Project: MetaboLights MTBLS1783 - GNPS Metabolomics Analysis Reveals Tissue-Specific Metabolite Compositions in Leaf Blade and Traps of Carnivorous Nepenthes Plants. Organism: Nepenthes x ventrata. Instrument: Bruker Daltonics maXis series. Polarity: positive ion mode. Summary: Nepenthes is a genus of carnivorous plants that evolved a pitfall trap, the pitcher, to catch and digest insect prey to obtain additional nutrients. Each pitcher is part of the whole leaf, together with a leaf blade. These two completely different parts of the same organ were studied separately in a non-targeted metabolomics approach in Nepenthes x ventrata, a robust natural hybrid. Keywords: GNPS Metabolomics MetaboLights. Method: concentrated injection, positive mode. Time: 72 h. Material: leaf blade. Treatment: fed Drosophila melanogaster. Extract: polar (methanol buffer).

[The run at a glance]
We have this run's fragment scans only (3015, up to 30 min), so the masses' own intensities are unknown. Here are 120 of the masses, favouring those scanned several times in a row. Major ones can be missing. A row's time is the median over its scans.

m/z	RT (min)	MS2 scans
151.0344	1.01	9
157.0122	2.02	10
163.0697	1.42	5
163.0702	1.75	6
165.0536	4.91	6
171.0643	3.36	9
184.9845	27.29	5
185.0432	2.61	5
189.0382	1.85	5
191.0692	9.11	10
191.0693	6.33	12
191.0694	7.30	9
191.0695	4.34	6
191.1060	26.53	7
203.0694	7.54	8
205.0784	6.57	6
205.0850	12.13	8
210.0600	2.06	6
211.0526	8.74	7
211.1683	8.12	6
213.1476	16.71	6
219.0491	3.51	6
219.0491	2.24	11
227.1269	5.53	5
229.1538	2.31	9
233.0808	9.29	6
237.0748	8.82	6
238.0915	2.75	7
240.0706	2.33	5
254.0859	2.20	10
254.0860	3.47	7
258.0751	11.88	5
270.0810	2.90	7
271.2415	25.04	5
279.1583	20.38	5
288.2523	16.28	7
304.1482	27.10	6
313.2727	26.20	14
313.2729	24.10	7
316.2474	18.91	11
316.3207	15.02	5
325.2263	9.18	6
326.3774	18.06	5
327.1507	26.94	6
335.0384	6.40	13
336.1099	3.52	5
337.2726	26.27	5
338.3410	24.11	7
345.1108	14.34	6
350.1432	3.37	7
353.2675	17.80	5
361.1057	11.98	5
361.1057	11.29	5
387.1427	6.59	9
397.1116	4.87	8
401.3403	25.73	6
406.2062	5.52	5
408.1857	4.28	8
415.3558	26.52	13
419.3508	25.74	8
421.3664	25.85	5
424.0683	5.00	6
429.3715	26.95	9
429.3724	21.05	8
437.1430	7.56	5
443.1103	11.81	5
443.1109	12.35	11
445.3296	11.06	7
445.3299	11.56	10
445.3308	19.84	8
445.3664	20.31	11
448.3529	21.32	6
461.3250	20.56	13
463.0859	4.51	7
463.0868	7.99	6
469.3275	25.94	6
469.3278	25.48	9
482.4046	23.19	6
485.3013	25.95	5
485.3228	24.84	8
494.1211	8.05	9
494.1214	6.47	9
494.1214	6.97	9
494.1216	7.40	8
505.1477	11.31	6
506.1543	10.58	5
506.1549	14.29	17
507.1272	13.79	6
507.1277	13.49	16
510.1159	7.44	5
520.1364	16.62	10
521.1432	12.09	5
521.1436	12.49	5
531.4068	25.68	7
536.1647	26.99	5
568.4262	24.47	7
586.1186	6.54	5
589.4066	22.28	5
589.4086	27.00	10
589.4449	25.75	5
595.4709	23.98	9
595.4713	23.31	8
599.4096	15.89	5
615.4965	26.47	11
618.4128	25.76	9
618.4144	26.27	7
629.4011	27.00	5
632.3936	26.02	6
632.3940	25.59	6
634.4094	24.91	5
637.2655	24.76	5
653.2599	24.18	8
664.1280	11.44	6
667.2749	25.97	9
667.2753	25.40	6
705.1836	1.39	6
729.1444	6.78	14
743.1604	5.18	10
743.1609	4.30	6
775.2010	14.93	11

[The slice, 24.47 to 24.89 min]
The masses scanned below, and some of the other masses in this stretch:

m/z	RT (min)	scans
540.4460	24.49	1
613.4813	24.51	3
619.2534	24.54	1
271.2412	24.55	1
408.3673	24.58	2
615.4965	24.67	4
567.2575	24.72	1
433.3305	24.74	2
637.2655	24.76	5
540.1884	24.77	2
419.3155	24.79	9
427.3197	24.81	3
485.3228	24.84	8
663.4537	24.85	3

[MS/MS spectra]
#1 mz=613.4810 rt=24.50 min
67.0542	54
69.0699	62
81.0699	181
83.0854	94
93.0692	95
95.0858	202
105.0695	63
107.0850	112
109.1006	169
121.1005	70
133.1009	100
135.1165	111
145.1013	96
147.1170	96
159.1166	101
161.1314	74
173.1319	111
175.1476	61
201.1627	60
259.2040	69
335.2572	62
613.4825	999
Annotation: Ion C39H65O5+, likely [M+H]+ of C39H64O5; structure open. Class: Glycerolipids.
Peak assignments: 613.4825: precursor; 335.2572: C21H35O3+; 259.2040: C18H27O+; 201.1627: C15H21+; 175.1476: C13H19+; 173.1319: C13H17+; 161.1314: C12H17+; 159.1166: C12H15+; 147.1170: C11H15+; 145.1013: C11H13+; 135.1165: C10H15+; 133.1009: C10H13+; 121.1005: C9H13+; 109.1006: C8H13+; 107.0850: C8H11+; 105.0695: C8H9+; 95.0858: C7H11+; 93.0692: C7H9+; 83.0854: C6H11+; 81.0699: C6H9+; 69.0699: C5H9+; 67.0542: C5H7+

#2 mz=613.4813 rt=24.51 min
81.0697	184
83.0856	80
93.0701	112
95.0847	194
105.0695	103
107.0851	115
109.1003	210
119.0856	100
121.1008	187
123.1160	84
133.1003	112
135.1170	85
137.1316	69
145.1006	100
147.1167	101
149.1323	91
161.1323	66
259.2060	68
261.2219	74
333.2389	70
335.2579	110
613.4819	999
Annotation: Ion C39H65O5+, likely [M+H]+ of C39H64O5; structure open. Class: Glycerolipids.
Peak assignments: 613.4819: precursor; 335.2579: C21H35O3+; 259.2060: C18H27O+; 161.1323: C12H17+; 149.1323: C11H17+; 147.1167: C11H15+; 145.1006: C11H13+; 137.1316: C10H17+; 135.1170: C10H15+; 133.1003: C10H13+; 123.1160: C9H15+; 121.1008: C9H13+; 119.0856: C9H11+; 109.1003: C8H13+; 107.0851: C8H11+; 105.0695: C8H9+; 95.0847: C7H11+; 93.0701: C7H9+; 83.0856: C6H11+; 81.0697: C6H9+

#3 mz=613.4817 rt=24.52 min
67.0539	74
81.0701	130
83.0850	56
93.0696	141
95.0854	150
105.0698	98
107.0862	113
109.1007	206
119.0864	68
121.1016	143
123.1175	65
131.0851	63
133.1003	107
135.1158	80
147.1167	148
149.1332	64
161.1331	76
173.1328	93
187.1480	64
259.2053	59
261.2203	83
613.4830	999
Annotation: Ion C39H65O5+, likely [M+H]+ of C39H64O5; structure open.
Peak assignments: 613.4830: precursor; 261.2203: C18H29O+; 259.2053: C18H27O+; 187.1480: C14H19+; 173.1328: C13H17+; 161.1331: C12H17+; 147.1167: C11H15+; 135.1158: C10H15+; 133.1003: C10H13+; 131.0851: C10H11+; 123.1175: C9H15+; 121.1016: C9H13+; 109.1007: C8H13+; 107.0862: C8H11+; 105.0698: C8H9+; 95.0854: C7H11+; 93.0696: C7H9+; 83.0850: C6H11+; 81.0701: C6H9+; 67.0539: C5H7+

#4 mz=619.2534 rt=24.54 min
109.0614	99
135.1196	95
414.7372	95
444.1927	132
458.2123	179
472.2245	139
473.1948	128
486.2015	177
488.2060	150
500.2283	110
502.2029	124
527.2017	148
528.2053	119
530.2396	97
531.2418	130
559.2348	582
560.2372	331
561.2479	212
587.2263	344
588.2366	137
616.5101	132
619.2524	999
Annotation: Ion formula probably C36H35N4O6+. This ion alone may not settle the call.
Peak assignments: 619.2524: precursor; 588.2366: C35H32N4O5+•; 587.2263: C35H31N4O5+ loss of CH4O; 561.2479: C34H33N4O4+ loss of C2H2O2; 528.2053: C34H28N2O4+•; 527.2017: C30H29N3O6+•; 500.2283: C30H32N2O5+•; 488.2060: C29H30NO6+; 486.2015: C28H28N3O5+; 458.2123: C32H28NO2+; 109.0614: C2H9N2O3+

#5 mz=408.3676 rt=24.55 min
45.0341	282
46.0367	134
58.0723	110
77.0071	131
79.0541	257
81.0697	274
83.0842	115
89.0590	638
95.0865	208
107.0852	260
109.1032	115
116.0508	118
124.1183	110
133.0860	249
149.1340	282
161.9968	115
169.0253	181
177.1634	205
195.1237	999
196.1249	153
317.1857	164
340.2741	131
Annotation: Ion formula probably C22H50NO5+. A better scan would help confirm this.

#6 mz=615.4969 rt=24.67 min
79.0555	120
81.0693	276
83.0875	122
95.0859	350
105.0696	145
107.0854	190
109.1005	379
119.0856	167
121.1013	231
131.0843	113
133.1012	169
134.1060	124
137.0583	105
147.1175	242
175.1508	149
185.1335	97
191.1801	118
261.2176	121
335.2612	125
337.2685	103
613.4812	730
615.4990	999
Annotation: The ion is C39H67O5+.

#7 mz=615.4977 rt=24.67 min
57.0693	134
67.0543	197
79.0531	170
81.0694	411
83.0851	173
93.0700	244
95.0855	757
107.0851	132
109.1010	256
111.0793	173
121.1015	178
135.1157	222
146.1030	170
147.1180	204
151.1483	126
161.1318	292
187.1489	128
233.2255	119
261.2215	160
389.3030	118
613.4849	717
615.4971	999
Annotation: Ion formula probably C39H67O5+.
Peak assignments: 615.4971: precursor; 389.3030: C25H41O3+; 261.2215: C18H29O+; 233.2255: C17H29+; 161.1318: C12H17+; 151.1483: C11H19+; 135.1157: C10H15+; 121.1015: C9H13+; 111.0793: C7H11O+; 109.1010: C8H13+; 107.0851: C8H11+; 95.0855: C7H11+; 93.0700: C7H9+; 83.0851: C6H11+; 81.0694: C6H9+; 79.0531: C6H7+; 67.0543: C5H7+; 57.0693: C4H9+

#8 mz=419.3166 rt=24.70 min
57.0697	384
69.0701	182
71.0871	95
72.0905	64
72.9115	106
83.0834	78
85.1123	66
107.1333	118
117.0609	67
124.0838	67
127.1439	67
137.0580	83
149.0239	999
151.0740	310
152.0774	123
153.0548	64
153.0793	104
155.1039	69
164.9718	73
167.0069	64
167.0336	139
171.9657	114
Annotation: Low-mass fragments fit 153.0548 C8H9O3+, 69.0701 C5H9+, 57.0697 C4H9+.

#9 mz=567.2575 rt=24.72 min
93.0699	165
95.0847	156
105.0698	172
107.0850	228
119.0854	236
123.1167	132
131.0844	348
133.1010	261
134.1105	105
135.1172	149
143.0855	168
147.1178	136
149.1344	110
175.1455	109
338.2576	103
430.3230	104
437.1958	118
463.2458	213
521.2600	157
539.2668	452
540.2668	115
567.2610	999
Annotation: Low-mass fragments fit 143.0855 C11H11+, 133.1010 C10H13+, 123.1167 C9H15+, 119.0854 C9H11+, 107.0850 C8H11+, 105.0698 C8H9+, 95.0847 C7H11+, 93.0699 C7H9+.

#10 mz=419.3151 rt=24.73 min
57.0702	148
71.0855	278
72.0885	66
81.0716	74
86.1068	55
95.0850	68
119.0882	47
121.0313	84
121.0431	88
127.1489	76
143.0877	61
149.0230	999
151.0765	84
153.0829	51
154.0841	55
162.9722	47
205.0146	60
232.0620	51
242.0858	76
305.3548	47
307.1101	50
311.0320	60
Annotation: Ion C26H43O4+, likely [M+H]+ of C26H42O4; structure open. Class: Benzene and substituted derivatives.
Peak assignments: 149.0230: C8H5O3+; 95.0850: C7H11+; 71.0855: C5H11+; 57.0702: C4H9+
Ranked candidates for C26H42O4 [M+H]+: Diisononyl phthalate, CC(C)CCCCCCOC(=O)c1ccccc1C(=O)OCCCCCCC(C)C (0.25); Octyl decyl phthalate, CCCCCCCCCCOC(=O)c1ccccc1C(=O)OCCCCCCCC (0.05); Dinonyl phthalate, CCCCCCCCCOC(=O)c1ccccc1C(=O)OCCCCCCCCC (0.04); not listed (0.66)

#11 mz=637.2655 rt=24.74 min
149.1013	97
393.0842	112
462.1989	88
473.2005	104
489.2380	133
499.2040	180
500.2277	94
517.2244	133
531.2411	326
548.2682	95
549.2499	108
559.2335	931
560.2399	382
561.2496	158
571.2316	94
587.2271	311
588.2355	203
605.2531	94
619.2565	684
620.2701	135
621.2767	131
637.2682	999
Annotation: Formula candidates: C35H42ClN2O7+ 0.10. Precursor loses H2O to 619.2565.

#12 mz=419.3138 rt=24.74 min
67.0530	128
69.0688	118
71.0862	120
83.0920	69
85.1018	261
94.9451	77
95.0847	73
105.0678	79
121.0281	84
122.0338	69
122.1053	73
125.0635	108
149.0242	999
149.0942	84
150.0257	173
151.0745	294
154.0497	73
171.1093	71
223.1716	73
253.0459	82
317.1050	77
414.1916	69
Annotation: The ion is C26H43O4+.

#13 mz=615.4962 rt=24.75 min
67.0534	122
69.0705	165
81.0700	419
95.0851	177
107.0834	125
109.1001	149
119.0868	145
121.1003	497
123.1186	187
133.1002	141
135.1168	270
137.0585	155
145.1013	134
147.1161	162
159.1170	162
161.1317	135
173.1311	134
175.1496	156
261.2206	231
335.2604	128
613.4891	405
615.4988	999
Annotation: The ion is C39H67O5+.
Peak assignments: 615.4988: precursor; 261.2206: C18H29O+; 161.1317: C12H17+; 159.1170: C12H15+; 147.1161: C11H15+; 145.1013: C11H13+; 137.0585: C8H9O2+; 135.1168: C10H15+; 133.1002: C10H13+; 121.1003: C9H13+; 109.1001: C8H13+; 95.0851: C7H11+; 81.0700: C6H9+; 69.0705: C5H9+; 67.0534: C5H7+

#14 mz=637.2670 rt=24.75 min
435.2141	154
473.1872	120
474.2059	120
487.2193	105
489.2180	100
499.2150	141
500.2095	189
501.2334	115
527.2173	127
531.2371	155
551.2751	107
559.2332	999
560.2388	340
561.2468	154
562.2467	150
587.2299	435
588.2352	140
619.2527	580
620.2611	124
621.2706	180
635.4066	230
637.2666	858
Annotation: Ion formula probably C33H41N4O7S+. A better scan would help confirm this.
Peak assignments: 637.2666: precursor; 587.2299: C32H35N4O5S+; 562.2467: C32H38N2O5S+•; 559.2332: C28H37N3O7S+•; 551.2751: C31H39N2O7+ loss of C2H2N2S; 527.2173: C31H31N2O6+; 501.2334: C25H33N4O7+; 500.2095: C27H34NO6S+; 473.1872: C28H29N2O3S+

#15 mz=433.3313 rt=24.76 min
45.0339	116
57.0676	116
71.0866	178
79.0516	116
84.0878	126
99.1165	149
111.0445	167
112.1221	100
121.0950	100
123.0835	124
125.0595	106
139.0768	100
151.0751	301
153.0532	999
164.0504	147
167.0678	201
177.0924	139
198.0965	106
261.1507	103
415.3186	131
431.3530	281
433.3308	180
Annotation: The ion is C27H45O4+. A better scan would help confirm this.

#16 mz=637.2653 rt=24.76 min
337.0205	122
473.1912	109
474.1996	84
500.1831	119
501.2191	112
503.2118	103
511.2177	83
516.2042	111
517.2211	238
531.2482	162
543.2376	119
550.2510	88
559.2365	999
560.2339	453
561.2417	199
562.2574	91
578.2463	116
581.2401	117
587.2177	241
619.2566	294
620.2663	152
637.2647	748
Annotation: Ion formula probably C36H37N4O7+. A better scan would help confirm this.

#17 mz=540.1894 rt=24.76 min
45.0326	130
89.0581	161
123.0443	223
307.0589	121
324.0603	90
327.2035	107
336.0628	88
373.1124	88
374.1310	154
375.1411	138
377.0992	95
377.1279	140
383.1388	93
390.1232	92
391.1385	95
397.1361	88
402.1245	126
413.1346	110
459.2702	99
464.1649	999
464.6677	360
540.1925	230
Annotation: Low-mass fragments fit 123.0443 C7H7O2+.

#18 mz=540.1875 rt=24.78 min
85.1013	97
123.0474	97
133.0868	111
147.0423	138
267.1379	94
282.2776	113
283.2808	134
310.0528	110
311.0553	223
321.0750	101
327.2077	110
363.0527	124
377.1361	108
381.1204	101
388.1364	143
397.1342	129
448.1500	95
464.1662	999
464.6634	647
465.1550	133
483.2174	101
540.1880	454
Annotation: Precursor loses C2H5NO2 to 465.1550. Low-mass fragments fit 85.1013 C6H13+.

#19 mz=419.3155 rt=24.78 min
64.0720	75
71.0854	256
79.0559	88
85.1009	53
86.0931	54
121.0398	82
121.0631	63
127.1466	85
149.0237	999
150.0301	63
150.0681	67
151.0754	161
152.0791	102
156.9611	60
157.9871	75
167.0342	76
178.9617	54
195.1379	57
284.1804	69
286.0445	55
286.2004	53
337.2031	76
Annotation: Ion formula probably C26H43O4+. Class: Benzene and substituted derivatives.
Peak assignments: 195.1379: C12H19O2+; 167.0342: C8H7O4+; 151.0754: C9H11O2+; 149.0237: C8H5O3+; 85.1009: C6H13+; 71.0854: C5H11+
Ranked candidates for C26H42O4 [M+H]+: Diisononyl phthalate, CC(C)CCCCCCOC(=O)c1ccccc1C(=O)OCCCCCCC(C)C (0.07); bis(4,5,5-trimethylhexyl) benzene-1,2-dicarboxylate, CC(CCCOC(=O)c1ccccc1C(=O)OCCCC(C)C(C)(C)C)C(C)(C)C (0.03); not listed (0.90)

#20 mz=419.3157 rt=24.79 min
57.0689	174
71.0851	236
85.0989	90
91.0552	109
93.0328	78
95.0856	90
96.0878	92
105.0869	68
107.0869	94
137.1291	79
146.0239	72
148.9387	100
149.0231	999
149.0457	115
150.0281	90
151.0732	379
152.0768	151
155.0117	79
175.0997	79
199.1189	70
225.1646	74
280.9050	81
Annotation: Ion formula probably C26H43O4+. Class: Benzene and substituted derivatives.
Peak assignments: 149.0231: C8H5O3+; 95.0856: C7H11+; 93.0328: C6H5O+; 71.0851: C5H11+; 57.0689: C4H9+
Ranked candidates for C26H42O4 [M+H]+: Diisononyl phthalate, CC(C)CCCCCCOC(=O)c1ccccc1C(=O)OCCCCCCC(C)C (0.25); not listed (0.75)

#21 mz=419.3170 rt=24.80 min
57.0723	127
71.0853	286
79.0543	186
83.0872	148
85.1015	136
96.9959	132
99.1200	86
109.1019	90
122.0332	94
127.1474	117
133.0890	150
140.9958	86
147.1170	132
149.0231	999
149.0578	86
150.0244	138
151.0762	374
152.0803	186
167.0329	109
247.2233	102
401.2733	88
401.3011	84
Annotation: Low-mass fragments fit 147.1170 C11H15+, 127.1474 C9H19+, 85.1015 C6H13+, 79.0543 C6H7+, 71.0853 C5H11+.

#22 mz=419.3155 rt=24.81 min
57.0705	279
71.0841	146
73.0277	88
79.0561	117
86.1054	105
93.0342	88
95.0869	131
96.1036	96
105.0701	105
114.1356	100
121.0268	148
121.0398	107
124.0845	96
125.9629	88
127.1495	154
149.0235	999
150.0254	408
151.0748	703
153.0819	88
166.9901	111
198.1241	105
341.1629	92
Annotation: Ion formula probably C26H43O4+. Class: Benzene and substituted derivatives.
Peak assignments: 151.0748: C9H11O2+; 149.0235: C8H5O3+; 105.0701: C8H9+; 93.0342: C6H5O+; 73.0277: C3H5O2+; 57.0705: C4H9+
Ranked candidates for C26H42O4 [M+H]+: Diisononyl phthalate, CC(C)CCCCCCOC(=O)c1ccccc1C(=O)OCCCCCCC(C)C (0.14); bis(4,6-dimethylheptyl) benzene-1,2-dicarboxylate, CC(C)CC(C)CCCOC(=O)c1ccccc1C(=O)OCCCC(C)CC(C)C (0.03); not listed (0.83)

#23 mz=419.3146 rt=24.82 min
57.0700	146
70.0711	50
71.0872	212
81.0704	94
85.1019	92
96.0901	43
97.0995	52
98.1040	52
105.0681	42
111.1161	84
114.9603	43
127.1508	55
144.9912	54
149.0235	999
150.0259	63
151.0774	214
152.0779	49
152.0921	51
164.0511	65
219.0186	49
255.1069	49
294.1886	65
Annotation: Ion C26H43O4+, likely [M+H]+ of C26H42O4; structure open. Class: Benzene and substituted derivatives.
Peak assignments: 149.0235: C8H5O3+; 111.1161: C8H15+; 85.1019: C6H13+; 81.0704: C6H9+; 57.0700: C4H9+
Ranked candidates for C26H42O4 [M+H]+: Diisononyl phthalate, CC(C)CCCCCCOC(=O)c1ccccc1C(=O)OCCCCCCC(C)C (0.10); Octyl decyl phthalate, CCCCCCCCCCOC(=O)c1ccccc1C(=O)OCCCCCCCC (0.07); Dinonyl phthalate, CCCCCCCCCOC(=O)c1ccccc1C(=O)OCCCCCCCCC (0.03); not listed (0.80)

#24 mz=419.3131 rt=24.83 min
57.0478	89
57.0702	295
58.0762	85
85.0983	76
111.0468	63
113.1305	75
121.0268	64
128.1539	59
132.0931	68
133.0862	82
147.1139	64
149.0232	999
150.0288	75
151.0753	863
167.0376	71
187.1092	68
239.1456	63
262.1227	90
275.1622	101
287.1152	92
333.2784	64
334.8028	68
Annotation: The ion is C26H43O4+. Class: Benzene and substituted derivatives.
Peak assignments: 333.2784: C22H37O2+ loss of C4H6O2; 151.0753: C9H11O2+; 149.0232: C8H5O3+; 57.0702: C4H9+
Ranked candidates for C26H42O4 [M+H]+: Diisononyl phthalate, CC(C)CCCCCCOC(=O)c1ccccc1C(=O)OCCCCCCC(C)C (0.25); Octyl decyl phthalate, CCCCCCCCCCOC(=O)c1ccccc1C(=O)OCCCCCCCC (0.03); not listed (0.72)

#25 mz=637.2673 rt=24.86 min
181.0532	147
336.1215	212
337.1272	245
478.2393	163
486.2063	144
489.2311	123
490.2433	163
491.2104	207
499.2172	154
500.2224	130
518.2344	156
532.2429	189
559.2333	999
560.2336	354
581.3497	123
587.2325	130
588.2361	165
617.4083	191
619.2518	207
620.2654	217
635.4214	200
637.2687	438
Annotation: Ion formula probably C33H41N4O7S+. A better scan would help confirm this.
Peak assignments: 637.2687: precursor; 620.2654: C33H40N4O6S+•; 587.2325: C32H35N4O5S+; 560.2336: C32H36N2O5S+•; 559.2333: C28H37N3O7S+•; 532.2429: C30H34N3O6+; 518.2344: C31H36NO4S+; 491.2104: C27H31N4O3S+; 478.2393: C29H36NO3S+; 337.1272: C17H21O7+

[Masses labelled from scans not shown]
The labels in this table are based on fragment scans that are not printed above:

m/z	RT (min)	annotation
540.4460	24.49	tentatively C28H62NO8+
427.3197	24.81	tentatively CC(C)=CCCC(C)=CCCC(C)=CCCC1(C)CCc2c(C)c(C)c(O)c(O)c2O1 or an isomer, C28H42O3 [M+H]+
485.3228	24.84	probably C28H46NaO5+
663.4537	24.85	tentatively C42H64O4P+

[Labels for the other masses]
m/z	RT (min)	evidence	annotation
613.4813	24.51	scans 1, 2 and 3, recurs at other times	probably C39H64O5 [M+H]+ (perhaps background, or a peak's tail)
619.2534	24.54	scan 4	tentatively C36H35N4O6+
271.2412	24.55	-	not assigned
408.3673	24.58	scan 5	tentatively C22H50NO5+
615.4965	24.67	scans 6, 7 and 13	probably C39H67O5+
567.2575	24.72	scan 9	not assigned
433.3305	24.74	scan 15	probably C27H45O4+
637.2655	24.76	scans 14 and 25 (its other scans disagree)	tentatively C33H41N4O7S+
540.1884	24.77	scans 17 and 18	not assigned
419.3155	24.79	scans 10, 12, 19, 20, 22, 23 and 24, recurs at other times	probably C26H42O4 [M+H]+ (perhaps background, or a peak's tail)